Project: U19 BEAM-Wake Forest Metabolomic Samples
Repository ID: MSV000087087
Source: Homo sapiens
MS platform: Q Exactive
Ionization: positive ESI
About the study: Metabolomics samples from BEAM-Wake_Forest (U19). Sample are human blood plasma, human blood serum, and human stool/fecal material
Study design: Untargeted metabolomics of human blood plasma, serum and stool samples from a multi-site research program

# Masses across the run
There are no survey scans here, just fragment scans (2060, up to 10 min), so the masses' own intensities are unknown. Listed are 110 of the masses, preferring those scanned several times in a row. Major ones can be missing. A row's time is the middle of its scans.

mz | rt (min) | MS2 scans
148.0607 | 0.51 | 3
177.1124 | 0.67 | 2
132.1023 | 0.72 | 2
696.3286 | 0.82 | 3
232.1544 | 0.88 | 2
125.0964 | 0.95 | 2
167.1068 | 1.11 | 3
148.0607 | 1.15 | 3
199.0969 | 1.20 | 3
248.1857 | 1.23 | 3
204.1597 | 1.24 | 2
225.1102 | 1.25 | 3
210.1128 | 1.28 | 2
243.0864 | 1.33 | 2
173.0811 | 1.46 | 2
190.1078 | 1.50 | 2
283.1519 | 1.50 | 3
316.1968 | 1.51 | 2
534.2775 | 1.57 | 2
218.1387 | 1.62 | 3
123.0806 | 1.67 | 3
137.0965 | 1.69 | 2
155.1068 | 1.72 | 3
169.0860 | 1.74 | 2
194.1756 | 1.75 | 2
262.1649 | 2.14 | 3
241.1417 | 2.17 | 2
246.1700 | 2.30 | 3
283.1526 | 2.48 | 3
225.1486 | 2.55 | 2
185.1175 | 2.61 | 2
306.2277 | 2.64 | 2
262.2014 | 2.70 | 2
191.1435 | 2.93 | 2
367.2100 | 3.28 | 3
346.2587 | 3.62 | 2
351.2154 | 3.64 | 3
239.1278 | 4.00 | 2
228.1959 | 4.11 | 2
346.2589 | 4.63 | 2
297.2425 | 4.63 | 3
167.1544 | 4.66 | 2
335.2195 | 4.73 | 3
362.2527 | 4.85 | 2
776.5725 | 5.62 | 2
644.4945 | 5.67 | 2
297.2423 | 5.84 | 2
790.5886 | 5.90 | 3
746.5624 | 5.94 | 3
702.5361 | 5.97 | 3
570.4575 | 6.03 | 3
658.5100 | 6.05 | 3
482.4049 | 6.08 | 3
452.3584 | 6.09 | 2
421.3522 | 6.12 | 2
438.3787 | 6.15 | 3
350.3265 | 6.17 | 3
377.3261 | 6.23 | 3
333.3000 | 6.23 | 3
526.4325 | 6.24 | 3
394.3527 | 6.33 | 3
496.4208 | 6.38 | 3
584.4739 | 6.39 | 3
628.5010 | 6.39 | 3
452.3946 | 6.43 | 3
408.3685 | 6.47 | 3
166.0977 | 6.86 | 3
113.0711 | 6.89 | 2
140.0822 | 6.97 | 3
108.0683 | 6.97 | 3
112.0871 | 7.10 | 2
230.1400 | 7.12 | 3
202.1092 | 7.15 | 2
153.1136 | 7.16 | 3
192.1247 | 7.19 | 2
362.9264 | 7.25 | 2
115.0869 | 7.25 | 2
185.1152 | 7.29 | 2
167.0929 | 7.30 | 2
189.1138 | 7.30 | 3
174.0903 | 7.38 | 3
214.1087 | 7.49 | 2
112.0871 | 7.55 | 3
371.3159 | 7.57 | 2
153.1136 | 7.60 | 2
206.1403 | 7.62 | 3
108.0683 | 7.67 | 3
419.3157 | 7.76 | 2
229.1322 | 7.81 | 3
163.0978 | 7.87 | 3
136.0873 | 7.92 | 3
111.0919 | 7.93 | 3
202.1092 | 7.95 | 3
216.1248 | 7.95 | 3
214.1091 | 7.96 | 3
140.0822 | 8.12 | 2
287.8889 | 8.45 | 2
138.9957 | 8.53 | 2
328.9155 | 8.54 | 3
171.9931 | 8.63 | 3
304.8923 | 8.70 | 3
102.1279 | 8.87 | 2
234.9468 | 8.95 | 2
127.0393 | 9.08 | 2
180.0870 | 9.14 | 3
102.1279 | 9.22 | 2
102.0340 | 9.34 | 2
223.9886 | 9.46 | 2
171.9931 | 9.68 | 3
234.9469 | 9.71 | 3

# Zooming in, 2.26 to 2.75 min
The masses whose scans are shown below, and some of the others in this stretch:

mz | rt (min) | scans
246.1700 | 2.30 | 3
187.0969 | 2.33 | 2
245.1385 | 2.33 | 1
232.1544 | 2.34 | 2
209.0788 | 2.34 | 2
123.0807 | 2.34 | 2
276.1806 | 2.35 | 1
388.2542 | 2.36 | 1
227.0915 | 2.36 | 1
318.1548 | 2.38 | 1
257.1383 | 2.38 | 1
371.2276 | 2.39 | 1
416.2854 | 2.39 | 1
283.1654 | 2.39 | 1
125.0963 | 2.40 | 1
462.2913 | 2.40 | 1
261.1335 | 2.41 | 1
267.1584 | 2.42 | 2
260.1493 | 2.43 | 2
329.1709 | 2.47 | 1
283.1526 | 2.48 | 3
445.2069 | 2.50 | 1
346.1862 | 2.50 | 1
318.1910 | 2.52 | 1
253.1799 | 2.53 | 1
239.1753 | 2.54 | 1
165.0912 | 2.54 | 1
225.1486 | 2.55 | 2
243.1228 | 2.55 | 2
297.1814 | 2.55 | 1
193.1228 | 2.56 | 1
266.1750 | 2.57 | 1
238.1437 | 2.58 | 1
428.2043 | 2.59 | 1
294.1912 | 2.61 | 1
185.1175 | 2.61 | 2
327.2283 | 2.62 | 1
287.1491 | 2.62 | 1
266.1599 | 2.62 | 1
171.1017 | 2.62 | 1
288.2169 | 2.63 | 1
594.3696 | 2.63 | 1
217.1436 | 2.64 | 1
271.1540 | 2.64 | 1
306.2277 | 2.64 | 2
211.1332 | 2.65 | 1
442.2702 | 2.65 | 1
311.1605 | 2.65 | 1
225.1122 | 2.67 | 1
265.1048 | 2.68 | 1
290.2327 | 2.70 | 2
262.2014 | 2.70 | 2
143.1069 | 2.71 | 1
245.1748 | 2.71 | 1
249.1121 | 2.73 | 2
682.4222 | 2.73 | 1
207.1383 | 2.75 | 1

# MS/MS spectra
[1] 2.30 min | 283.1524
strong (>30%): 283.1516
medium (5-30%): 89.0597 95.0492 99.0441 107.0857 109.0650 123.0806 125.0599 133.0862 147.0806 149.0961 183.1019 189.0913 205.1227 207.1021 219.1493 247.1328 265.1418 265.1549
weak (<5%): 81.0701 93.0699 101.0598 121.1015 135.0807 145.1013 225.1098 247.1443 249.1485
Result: Ion formula probably C13H24NaO5+. A better scan would help confirm this.
Peak assignments: 81.0701 = C6H9+; 89.0597 = C4H9O2+; 93.0699 = C7H9+; 95.0492 = C6H7O+; 99.0441 = C5H7O2+; 101.0598 = C5H9O2+; 107.0857 = C8H11+; 109.0650 = C7H9O+; 121.1015 = C9H13+; 123.0806 = C8H11O+; 125.0599 = C7H9O2+; 133.0862 = C6H13O3+; 135.0807 = C9H11O+; 145.1013 = C11H13+; 147.0806 = C10H11O+; 149.0961 = C10H13O+; 183.1019 = C10H15O3+; 205.1227 = C13H17O2+; 225.1098 = C10H18NaO4+; 265.1418 = C13H22NaO4+; 283.1516 = C13H24NaO5+ precursor

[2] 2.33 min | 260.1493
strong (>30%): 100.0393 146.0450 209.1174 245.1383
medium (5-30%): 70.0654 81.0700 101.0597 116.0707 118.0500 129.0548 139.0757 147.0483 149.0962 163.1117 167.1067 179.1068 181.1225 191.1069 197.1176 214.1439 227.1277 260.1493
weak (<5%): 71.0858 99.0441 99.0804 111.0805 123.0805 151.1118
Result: Ion C12H22NO5+, likely [M+H]+ of C12H21NO5; structure open. Class: Carboxylic acids and derivatives.
Peak assignments: 70.0654 = C4H8N+; 71.0858 = C5H11+; 81.0700 = C6H9+; 99.0441 = C5H7O2+; 99.0804 = C6H11O+; 100.0393 = C4H6NO2+; 101.0597 = C5H9O2+; 111.0805 = C7H11O+; 116.0707 = C5H10NO2+; 118.0500 = C4H8NO3+; 123.0805 = C8H11O+; 129.0548 = C6H9O3+; 139.0757 = C8H11O2+; 146.0450 = C5H8NO4+; 149.0962 = C10H13O+; 151.1118 = C10H15O+; 163.1117 = C11H15O+; 167.1067 = C10H15O2+; 179.1068 = C11H15O2+; 181.1225 = C11H17O2+; 197.1176 = C11H17O3+; 214.1439 = C11H20NO3+; 260.1493 = C12H22NO5+ precursor

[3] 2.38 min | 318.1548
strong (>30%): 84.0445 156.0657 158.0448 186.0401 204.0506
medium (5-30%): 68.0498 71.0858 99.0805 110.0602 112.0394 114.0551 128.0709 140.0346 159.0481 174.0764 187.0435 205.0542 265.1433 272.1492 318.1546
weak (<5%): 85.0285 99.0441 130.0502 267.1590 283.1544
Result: Ion C14H24NO7+, likely [M+H]+ of C14H23NO7; structure open.
Peak assignments: 68.0498 = C4H6N+; 71.0858 = C5H11+; 84.0445 = C4H6NO+; 85.0285 = C4H5O2+; 99.0441 = C5H7O2+; 99.0805 = C6H11O+; 110.0602 = C6H8NO+; 112.0394 = C5H6NO2+; 114.0551 = C5H8NO2+; 128.0709 = C6H10NO2+; 130.0502 = C5H8NO3+; 140.0346 = C6H6NO3+; 156.0657 = C7H10NO3+; 158.0448 = C6H8NO4+; 174.0764 = C7H12NO4+; 186.0401 = C7H8NO5+; 204.0506 = C7H10NO6+; 272.1492 = C13H22NO5+; 318.1546 = C14H24NO7+ precursor

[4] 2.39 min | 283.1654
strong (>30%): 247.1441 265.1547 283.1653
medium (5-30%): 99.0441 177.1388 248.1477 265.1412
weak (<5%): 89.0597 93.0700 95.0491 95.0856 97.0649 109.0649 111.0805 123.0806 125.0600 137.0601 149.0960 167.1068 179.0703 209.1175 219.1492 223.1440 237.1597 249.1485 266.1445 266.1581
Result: The ion is C14H23N2O4+.
Peak assignments: 93.0700 = C7H9+; 95.0491 = C6H7O+; 95.0856 = C7H11+; 97.0649 = C6H9O+; 99.0441 = C5H7O2+; 109.0649 = C7H9O+; 111.0805 = C7H11O+; 123.0806 = C8H11O+; 125.0600 = C7H9O2+; 137.0601 = C8H9O2+; 149.0960 = C10H13O+; 167.1068 = C10H15O2+; 177.1388 = C11H17N2+; 179.0703 = C10H11O3+; 209.1175 = C12H17O3+; 219.1492 = C13H19N2O+; 223.1440 = C12H19N2O2+; 237.1597 = C13H21N2O2+; 247.1441 = C14H19N2O2+; 265.1547 = C14H21N2O3+; 283.1653 = C14H23N2O4+ precursor

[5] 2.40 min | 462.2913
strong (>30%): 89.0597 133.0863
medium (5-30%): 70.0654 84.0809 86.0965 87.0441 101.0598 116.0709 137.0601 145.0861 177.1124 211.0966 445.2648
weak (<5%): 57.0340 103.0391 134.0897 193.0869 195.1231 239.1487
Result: Ion C19H44NO11+, likely [M+NH4]+ of C19H40O11; structure open.
Peak assignments: 57.0340 = C3H5O+; 87.0441 = C4H7O2+; 89.0597 = C4H9O2+; 101.0598 = C5H9O2+; 103.0391 = C4H7O3+; 133.0863 = C6H13O3+; 137.0601 = C8H9O2+; 145.0861 = C7H13O3+; 177.1124 = C8H17O4+; 193.0869 = C11H13O3+; 195.1231 = C8H19O5+; 211.0966 = C11H15O4+; 239.1487 = C10H23O6+; 445.2648 = C19H41O11+
Chance of each structure for C19H40O11 [M+NH4]+: OCCOCCOCCOCCOCC(O)COCCOCCOCCOCCO (in silico) 0.06; OCCOCCOCCOCCOCCOCC(O)COCCOCCOCCO (in silico) 0.05; none of these 0.89

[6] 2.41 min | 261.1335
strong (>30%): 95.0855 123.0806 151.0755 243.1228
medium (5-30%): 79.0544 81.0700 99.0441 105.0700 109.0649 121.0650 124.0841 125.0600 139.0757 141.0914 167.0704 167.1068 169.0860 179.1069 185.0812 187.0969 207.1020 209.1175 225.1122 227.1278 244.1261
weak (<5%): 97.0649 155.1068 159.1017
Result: Ion C12H21O6+, likely [M+H]+ of C12H20O6; structure open.
Peak assignments: 79.0544 = C6H7+; 81.0700 = C6H9+; 95.0855 = C7H11+; 97.0649 = C6H9O+; 99.0441 = C5H7O2+; 105.0700 = C8H9+; 109.0649 = C7H9O+; 121.0650 = C8H9O+; 123.0806 = C8H11O+; 125.0600 = C7H9O2+; 139.0757 = C8H11O2+; 141.0914 = C8H13O2+; 151.0755 = C9H11O2+; 155.1068 = C9H15O2+; 159.1017 = C8H15O3+; 167.0704 = C9H11O3+; 167.1068 = C10H15O2+; 169.0860 = C9H13O3+; 179.1069 = C11H15O2+; 185.0812 = C9H13O4+; 187.0969 = C9H15O4+; 207.1020 = C12H15O3+; 225.1122 = C12H17O4+; 243.1228 = C12H19O5+

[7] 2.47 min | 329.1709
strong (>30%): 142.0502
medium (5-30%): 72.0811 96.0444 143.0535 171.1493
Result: Ion formula probably C15H25N2O6+.
Peak assignments: 72.0811 = C4H10N+; 96.0444 = C5H6NO+; 142.0502 = C6H8NO3+; 171.1493 = C9H19N2O+

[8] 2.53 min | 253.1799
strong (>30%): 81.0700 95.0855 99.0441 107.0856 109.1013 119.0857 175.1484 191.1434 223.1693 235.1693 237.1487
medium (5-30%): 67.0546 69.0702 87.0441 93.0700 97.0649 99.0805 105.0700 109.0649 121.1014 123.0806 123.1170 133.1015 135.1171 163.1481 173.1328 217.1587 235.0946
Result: Ion C15H25O3+, likely [M+H]+ of C15H24O3; structure open.
Peak assignments: 67.0546 = C5H7+; 69.0702 = C5H9+; 81.0700 = C6H9+; 87.0441 = C4H7O2+; 93.0700 = C7H9+; 95.0855 = C7H11+; 97.0649 = C6H9O+; 99.0441 = C5H7O2+; 99.0805 = C6H11O+; 105.0700 = C8H9+; 107.0856 = C8H11+; 109.0649 = C7H9O+; 109.1013 = C8H13+; 119.0857 = C9H11+; 121.1014 = C9H13+; 123.0806 = C8H11O+; 123.1170 = C9H15+; 133.1015 = C10H13+; 135.1171 = C10H15+; 163.1481 = C12H19+; 173.1328 = C13H17+; 175.1484 = C13H19+; 191.1434 = C13H19O+; 217.1587 = C15H21O+; 223.1693 = C14H23O2+; 235.1693 = C15H23O2+; 237.1487 = C14H21O3+

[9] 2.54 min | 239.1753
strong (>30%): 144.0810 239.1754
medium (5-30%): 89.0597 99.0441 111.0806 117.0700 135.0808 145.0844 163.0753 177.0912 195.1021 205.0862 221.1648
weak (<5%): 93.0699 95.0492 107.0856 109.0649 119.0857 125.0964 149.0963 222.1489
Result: Ion formula probably C13H23N2O2+.
Peak assignments: 93.0699 = C7H9+; 95.0492 = C6H7O+; 99.0441 = C5H7O2+; 107.0856 = C8H11+; 109.0649 = C7H9O+; 111.0806 = C7H11O+; 117.0700 = C9H9+; 119.0857 = C9H11+; 125.0964 = C8H13O+; 135.0808 = C9H11O+; 144.0810 = C10H10N+; 149.0963 = C10H13O+; 221.1648 = C13H21N2O+; 222.1489 = C13H20NO2+; 239.1754 = C13H23N2O2+ precursor

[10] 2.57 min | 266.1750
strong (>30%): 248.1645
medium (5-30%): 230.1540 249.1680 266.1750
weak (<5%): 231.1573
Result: The ion is C15H24NO3+.
Peak assignments: 230.1540 = C15H20NO+; 248.1645 = C15H22NO2+; 266.1750 = C15H24NO3+ precursor

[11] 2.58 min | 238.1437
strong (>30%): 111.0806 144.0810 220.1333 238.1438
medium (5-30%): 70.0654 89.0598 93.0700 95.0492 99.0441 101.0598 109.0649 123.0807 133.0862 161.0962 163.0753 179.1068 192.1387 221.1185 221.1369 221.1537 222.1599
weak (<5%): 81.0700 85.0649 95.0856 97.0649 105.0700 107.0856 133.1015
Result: The ion is C13H20NO3+.
Peak assignments: 70.0654 = C4H8N+; 81.0700 = C6H9+; 85.0649 = C5H9O+; 93.0700 = C7H9+; 95.0492 = C6H7O+; 95.0856 = C7H11+; 97.0649 = C6H9O+; 99.0441 = C5H7O2+; 101.0598 = C5H9O2+; 105.0700 = C8H9+; 107.0856 = C8H11+; 109.0649 = C7H9O+; 111.0806 = C7H11O+; 123.0807 = C8H11O+; 133.1015 = C10H13+; 144.0810 = C10H10N+; 161.0962 = C11H13O+; 163.0753 = C10H11O2+; 179.1068 = C11H15O2+; 192.1387 = C12H18NO+; 220.1333 = C13H18NO2+; 221.1185 = C13H17O3+; 238.1438 = C13H20NO3+ precursor

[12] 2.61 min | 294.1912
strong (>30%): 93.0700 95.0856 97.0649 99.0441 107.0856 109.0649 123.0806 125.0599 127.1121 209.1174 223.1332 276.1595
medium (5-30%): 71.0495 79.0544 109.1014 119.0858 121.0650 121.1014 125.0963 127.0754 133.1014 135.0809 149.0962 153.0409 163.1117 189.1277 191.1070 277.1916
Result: Ion C13H28NO6+, likely [M+NH4]+ of C13H24O6; structure open.
Peak assignments: 71.0495 = C4H7O+; 79.0544 = C6H7+; 93.0700 = C7H9+; 95.0856 = C7H11+; 97.0649 = C6H9O+; 99.0441 = C5H7O2+; 107.0856 = C8H11+; 109.0649 = C7H9O+; 109.1014 = C8H13+; 119.0858 = C9H11+; 121.0650 = C8H9O+; 121.1014 = C9H13+; 123.0806 = C8H11O+; 125.0599 = C7H9O2+; 125.0963 = C8H13O+; 127.0754 = C7H11O2+; 127.1121 = C8H15O+; 133.1014 = C10H13+; 135.0809 = C9H11O+; 149.0962 = C10H13O+; 163.1117 = C11H15O+; 191.1070 = C12H15O2+; 209.1174 = C12H17O3+; 223.1332 = C13H19O3+

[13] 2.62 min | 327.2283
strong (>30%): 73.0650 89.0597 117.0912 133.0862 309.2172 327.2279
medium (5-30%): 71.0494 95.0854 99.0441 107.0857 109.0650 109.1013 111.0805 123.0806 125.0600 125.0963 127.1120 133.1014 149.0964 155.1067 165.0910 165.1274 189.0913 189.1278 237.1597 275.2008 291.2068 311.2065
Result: Ion formula probably C17H31N2O4+. Another ion of the same compound would help confirm this.
Peak assignments: 71.0494 = C4H7O+; 73.0650 = C4H9O+; 95.0854 = C7H11+; 99.0441 = C5H7O2+; 107.0857 = C8H11+; 109.0650 = C7H9O+; 109.1013 = C8H13+; 111.0805 = C7H11O+; 117.0912 = C6H13O2+; 123.0806 = C8H11O+; 125.0600 = C7H9O2+; 125.0963 = C8H13O+; 127.1120 = C8H15O+; 133.1014 = C10H13+; 149.0964 = C10H13O+; 155.1067 = C9H15O2+; 165.0910 = C10H13O2+; 165.1274 = C11H17O+; 237.1597 = C13H21N2O2+; 291.2068 = C17H27N2O2+; 309.2172 = C17H29N2O3+; 327.2279 = C17H31N2O4+ precursor

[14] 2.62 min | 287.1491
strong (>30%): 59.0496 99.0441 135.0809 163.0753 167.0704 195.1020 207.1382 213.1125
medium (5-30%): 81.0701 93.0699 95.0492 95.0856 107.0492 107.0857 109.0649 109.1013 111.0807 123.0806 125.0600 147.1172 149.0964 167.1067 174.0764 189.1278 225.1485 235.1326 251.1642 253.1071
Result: Ion C14H23O6+, likely [M+H]+ of C14H22O6; structure open.
Peak assignments: 59.0496 = C3H7O+; 81.0701 = C6H9+; 93.0699 = C7H9+; 95.0492 = C6H7O+; 95.0856 = C7H11+; 99.0441 = C5H7O2+; 107.0492 = C7H7O+; 107.0857 = C8H11+; 109.0649 = C7H9O+; 109.1013 = C8H13+; 111.0807 = C7H11O+; 123.0806 = C8H11O+; 125.0600 = C7H9O2+; 135.0809 = C9H11O+; 147.1172 = C11H15+; 149.0964 = C10H13O+; 167.0704 = C9H11O3+; 167.1067 = C10H15O2+; 189.1278 = C13H17O+; 195.1020 = C11H15O3+; 207.1382 = C13H19O2+; 213.1125 = C11H17O4+; 225.1485 = C13H21O3+; 253.1071 = C13H17O5+

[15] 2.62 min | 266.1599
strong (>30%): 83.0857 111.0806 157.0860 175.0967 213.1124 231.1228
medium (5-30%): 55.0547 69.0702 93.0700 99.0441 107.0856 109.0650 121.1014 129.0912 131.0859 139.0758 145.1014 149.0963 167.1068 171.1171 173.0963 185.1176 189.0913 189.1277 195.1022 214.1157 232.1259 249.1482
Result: Tentatively the lipid MG 8:1;O2 (C11H20O6, [M+NH4]+).
Peak assignments: 55.0547 = C4H7+; 69.0702 = C5H9+; 83.0857 = C6H11+; 93.0700 = C7H9+; 99.0441 = C5H7O2+; 107.0856 = C8H11+; 109.0650 = C7H9O+; 111.0806 = C7H11O+; 121.1014 = C9H13+; 129.0912 = C7H13O2+; 131.0859 = C10H11+; 139.0758 = C8H11O2+; 149.0963 = C10H13O+; 157.0860 = C8H13O3+; 167.1068 = C10H15O2+; 175.0967 = C8H15O4+; 185.1176 = C10H17O3+; 195.1022 = C11H15O3+; 213.1124 = C11H17O4+; 231.1228 = C11H19O5+

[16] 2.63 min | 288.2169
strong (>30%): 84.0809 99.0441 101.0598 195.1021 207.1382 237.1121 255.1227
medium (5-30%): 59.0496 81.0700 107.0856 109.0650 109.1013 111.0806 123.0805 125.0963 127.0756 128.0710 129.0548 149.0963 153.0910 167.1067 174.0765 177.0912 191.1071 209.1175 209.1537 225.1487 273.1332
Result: Ion formula probably C15H30NO4+. A better scan would help confirm this.
Peak assignments: 59.0496 = C3H7O+; 81.0700 = C6H9+; 99.0441 = C5H7O2+; 101.0598 = C5H9O2+; 107.0856 = C8H11+; 109.0650 = C7H9O+; 109.1013 = C8H13+; 111.0806 = C7H11O+; 123.0805 = C8H11O+; 125.0963 = C8H13O+; 127.0756 = C7H11O2+; 129.0548 = C6H9O3+; 149.0963 = C10H13O+; 153.0910 = C9H13O2+; 174.0765 = C7H12NO4+; 207.1382 = C13H19O2+; 209.1537 = C13H21O2+; 225.1487 = C13H21O3+

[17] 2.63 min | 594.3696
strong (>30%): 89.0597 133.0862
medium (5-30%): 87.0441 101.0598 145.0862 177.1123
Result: Ion C25H56NO14+, likely [M+NH4]+ of C25H52O14; structure open. Class: Glycerolipids.
Peak assignments: 87.0441 = C4H7O2+; 89.0597 = C4H9O2+; 101.0598 = C5H9O2+; 133.0862 = C6H13O3+; 145.0862 = C7H13O3+; 177.1123 = C8H17O4+
Chance of each structure for C25H52O14 [M+NH4]+: OCCOCCOCCOCCOCCOCCOCC(O)COCCOCCOCCOCCOCCO (in silico) 0.07; OCCOCCOCCOCCOCCOCCOCCOCCOCCOCCOCCOCC(O)CO (in silico) 0.05; COC(O)COCCOCCOCCOCCOCCOCCOCCOCCOCCOCCOCCO 0.04; OCCOCCOCCOCCOCCOCCOCCOCC(O)COCCOCCOCCOCCO (in silico) 0.03; none of these 0.81

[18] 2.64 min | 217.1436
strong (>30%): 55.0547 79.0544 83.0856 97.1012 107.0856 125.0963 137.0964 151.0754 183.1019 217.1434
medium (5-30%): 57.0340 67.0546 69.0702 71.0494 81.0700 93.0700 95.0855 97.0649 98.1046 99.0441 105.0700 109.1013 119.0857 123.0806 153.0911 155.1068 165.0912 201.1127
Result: Tentatively the lipid MG 8:1 (C11H20O4, [M+H]+).
Peak assignments: 55.0547 = C4H7+; 57.0340 = C3H5O+; 67.0546 = C5H7+; 69.0702 = C5H9+; 71.0494 = C4H7O+; 79.0544 = C6H7+; 81.0700 = C6H9+; 83.0856 = C6H11+; 93.0700 = C7H9+; 95.0855 = C7H11+; 97.0649 = C6H9O+; 97.1012 = C7H13+; 99.0441 = C5H7O2+; 105.0700 = C8H9+; 107.0856 = C8H11+; 109.1013 = C8H13+; 119.0857 = C9H11+; 123.0806 = C8H11O+; 125.0963 = C8H13O+; 137.0964 = C9H13O+; 151.0754 = C9H11O2+; 153.0911 = C9H13O2+; 155.1068 = C9H15O2+; 165.0912 = C10H13O2+; 183.1019 = C10H15O3+; 201.1127 = C10H17O4+; 217.1434 = C11H21O4+ precursor

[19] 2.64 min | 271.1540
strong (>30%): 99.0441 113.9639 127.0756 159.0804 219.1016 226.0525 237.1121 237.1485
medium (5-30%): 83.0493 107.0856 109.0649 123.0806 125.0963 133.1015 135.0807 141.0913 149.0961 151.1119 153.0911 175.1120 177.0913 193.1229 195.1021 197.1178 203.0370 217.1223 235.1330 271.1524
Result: Ion C14H23O5+, likely [M+H]+ of C14H22O5; structure open.
Peak assignments: 83.0493 = C5H7O+; 99.0441 = C5H7O2+; 107.0856 = C8H11+; 109.0649 = C7H9O+; 123.0806 = C8H11O+; 125.0963 = C8H13O+; 127.0756 = C7H11O2+; 133.1015 = C10H13+; 135.0807 = C9H11O+; 141.0913 = C8H13O2+; 149.0961 = C10H13O+; 151.1119 = C10H15O+; 153.0911 = C9H13O2+; 159.0804 = C11H11O+; 175.1120 = C12H15O+; 177.0913 = C11H13O2+; 193.1229 = C12H17O2+; 195.1021 = C11H15O3+; 197.1178 = C11H17O3+; 217.1223 = C14H17O2+; 219.1016 = C13H15O3+; 235.1330 = C14H19O3+; 237.1121 = C13H17O4+; 271.1524 = C14H23O5+ precursor

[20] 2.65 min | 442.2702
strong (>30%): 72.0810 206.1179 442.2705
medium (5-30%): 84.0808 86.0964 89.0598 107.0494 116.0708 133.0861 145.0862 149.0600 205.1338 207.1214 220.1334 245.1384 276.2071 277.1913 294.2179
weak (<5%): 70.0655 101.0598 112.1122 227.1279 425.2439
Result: Ion C25H36N3O4+, likely [M+H]+ of C25H35N3O4; structure open.
Peak assignments: 70.0655 = C4H8N+; 72.0810 = C4H10N+; 84.0808 = C5H10N+; 86.0964 = C5H12N+; 101.0598 = C5H9O2+; 107.0494 = C7H7O+; 112.1122 = C7H14N+; 116.0708 = C5H10NO2+; 145.0862 = C7H13O3+; 149.0600 = C9H9O2+; 205.1338 = C12H17N2O+; 206.1179 = C12H16NO2+; 220.1334 = C13H18NO2+; 227.1279 = C12H19O4+; 276.2071 = C16H26N3O+; 277.1913 = C16H25N2O2+; 294.2179 = C16H28N3O2+; 425.2439 = C25H33N2O4+; 442.2705 = C25H36N3O4+ precursor
Chance of each structure for C25H35N3O4 [M+H]+: NCCCCN(CCCNC(=O)CCc1ccc(O)cc1)C(=O)CCc1ccc(O)cc1 (in silico) 0.17; O=C(CCc1ccc(O)cc1)NCCCCNCCCNC(=O)CCc1ccc(O)cc1 (in silico) 0.03; none of these 0.80

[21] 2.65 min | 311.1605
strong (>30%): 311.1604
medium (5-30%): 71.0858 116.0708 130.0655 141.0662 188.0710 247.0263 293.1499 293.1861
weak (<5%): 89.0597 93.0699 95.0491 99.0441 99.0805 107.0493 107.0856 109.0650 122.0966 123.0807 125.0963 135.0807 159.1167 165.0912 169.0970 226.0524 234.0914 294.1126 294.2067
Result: Precursor loses H2O to 293.1499. Small ions: 169.0970 C8H13N2O2+, 165.0912 C10H13O2+, 159.1167 C12H15+, 141.0662 C6H9N2O2+, 135.0807 C9H11O+, 130.0655 C9H8N+, 125.0963 C8H13O+, 123.0807 C8H11O+, 122.0966 C8H12N+, 116.0708 C5H10NO2+, 109.0650 C7H9O+, 107.0856 C8H11+, 107.0493 C7H7O+, 99.0805 C6H11O+, 99.0441 C5H7O2+, 95.0491 C6H7O+, 93.0699 C7H9+, 89.0597 C4H9O2+, 71.0858 C5H11+. Possible markers: 130.0655 (indole methylene).

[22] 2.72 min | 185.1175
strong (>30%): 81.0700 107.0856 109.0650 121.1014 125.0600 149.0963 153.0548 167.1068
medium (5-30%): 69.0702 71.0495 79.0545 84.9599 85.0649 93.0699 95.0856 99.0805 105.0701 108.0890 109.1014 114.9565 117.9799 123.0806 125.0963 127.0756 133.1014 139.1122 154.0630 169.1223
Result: Ion C10H17O3+, likely [M+H]+ of C10H16O3; structure open.
Peak assignments: 69.0702 = C5H9+; 71.0495 = C4H7O+; 79.0545 = C6H7+; 81.0700 = C6H9+; 85.0649 = C5H9O+; 93.0699 = C7H9+; 95.0856 = C7H11+; 99.0805 = C6H11O+; 105.0701 = C8H9+; 107.0856 = C8H11+; 109.0650 = C7H9O+; 109.1014 = C8H13+; 121.1014 = C9H13+; 123.0806 = C8H11O+; 125.0600 = C7H9O2+; 125.0963 = C8H13O+; 127.0756 = C7H11O2+; 139.1122 = C9H15O+; 149.0963 = C10H13O+; 167.1068 = C10H15O2+

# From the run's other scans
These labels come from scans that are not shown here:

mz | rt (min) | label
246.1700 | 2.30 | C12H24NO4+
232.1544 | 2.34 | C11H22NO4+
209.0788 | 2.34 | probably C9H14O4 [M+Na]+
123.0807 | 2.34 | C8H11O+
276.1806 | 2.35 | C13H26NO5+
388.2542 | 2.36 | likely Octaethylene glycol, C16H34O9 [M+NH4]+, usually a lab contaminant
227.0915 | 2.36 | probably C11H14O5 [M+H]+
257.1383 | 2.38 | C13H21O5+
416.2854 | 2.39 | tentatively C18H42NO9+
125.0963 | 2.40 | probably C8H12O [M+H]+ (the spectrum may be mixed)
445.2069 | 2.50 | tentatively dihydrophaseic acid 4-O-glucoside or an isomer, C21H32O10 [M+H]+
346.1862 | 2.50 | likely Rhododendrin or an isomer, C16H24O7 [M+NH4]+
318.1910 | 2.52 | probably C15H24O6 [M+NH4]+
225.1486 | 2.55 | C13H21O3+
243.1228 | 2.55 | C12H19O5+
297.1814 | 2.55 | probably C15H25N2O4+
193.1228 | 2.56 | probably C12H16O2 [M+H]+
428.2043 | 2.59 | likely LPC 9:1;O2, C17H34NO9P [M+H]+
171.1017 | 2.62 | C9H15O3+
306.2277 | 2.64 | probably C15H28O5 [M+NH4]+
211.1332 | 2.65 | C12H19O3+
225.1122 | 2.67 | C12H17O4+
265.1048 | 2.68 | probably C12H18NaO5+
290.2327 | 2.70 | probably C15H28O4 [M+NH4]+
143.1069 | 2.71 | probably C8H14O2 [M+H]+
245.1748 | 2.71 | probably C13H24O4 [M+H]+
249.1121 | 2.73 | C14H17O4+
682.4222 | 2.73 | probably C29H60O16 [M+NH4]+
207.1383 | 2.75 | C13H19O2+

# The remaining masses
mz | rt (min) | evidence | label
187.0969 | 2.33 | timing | probably [M+H]+ of the molecule that gives 209.0788 (C9H14O4)
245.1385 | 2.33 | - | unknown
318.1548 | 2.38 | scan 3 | probably C14H23NO7 [M+H]+
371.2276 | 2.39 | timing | probably [M+H]+ of the molecule that gives 388.2542 (likely Octaethylene glycol), usually a lab contaminant
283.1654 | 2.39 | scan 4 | C14H23N2O4+
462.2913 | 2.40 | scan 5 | probably C19H40O11 [M+NH4]+
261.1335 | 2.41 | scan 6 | probably C12H20O6 [M+H]+
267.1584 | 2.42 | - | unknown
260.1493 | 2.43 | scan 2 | probably C12H21NO5 [M+H]+
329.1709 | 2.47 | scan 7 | tentatively C15H25N2O6+
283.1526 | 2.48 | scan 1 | tentatively C13H24NaO5+
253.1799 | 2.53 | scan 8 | probably C15H24O3 [M+H]+
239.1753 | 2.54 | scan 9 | tentatively C13H23N2O2+
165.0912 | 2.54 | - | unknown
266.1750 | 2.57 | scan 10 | C15H24NO3+
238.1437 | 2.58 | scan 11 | C13H20NO3+
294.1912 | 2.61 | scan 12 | probably C13H24O6 [M+NH4]+
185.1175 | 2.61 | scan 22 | probably C10H16O3 [M+H]+
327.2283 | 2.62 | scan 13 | tentatively C17H31N2O4+
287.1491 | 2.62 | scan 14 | probably C14H22O6 [M+H]+
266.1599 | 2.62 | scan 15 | tentatively MG 8:1;O2, C11H20O6 [M+NH4]+
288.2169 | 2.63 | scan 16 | tentatively C15H30NO4+
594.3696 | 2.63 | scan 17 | probably C25H52O14 [M+NH4]+
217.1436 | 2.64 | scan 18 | tentatively MG 8:1, C11H20O4 [M+H]+
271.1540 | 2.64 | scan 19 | probably C14H22O5 [M+H]+
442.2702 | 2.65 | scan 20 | probably C25H35N3O4 [M+H]+
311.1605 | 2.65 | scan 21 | unknown
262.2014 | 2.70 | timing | probably [M+NH4]+ of the molecule that gives 245.1748 (C13H24O4)

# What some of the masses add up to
- At 2.34 min, 2 masses probably come from one molecule, C9H14O4: 209.0788 [M+Na]+ and 187.0969 [M+H]+.
- At 2.36 min, 2 masses probably come from one molecule, likely Octaethylene glycol (C16H34O9), usually a lab contaminant: 388.2542 [M+NH4]+ and 371.2276 [M+H]+.
- At 2.71 min, 2 masses probably come from one molecule, C13H24O4: 245.1748 [M+H]+ and 262.2014 [M+NH4]+.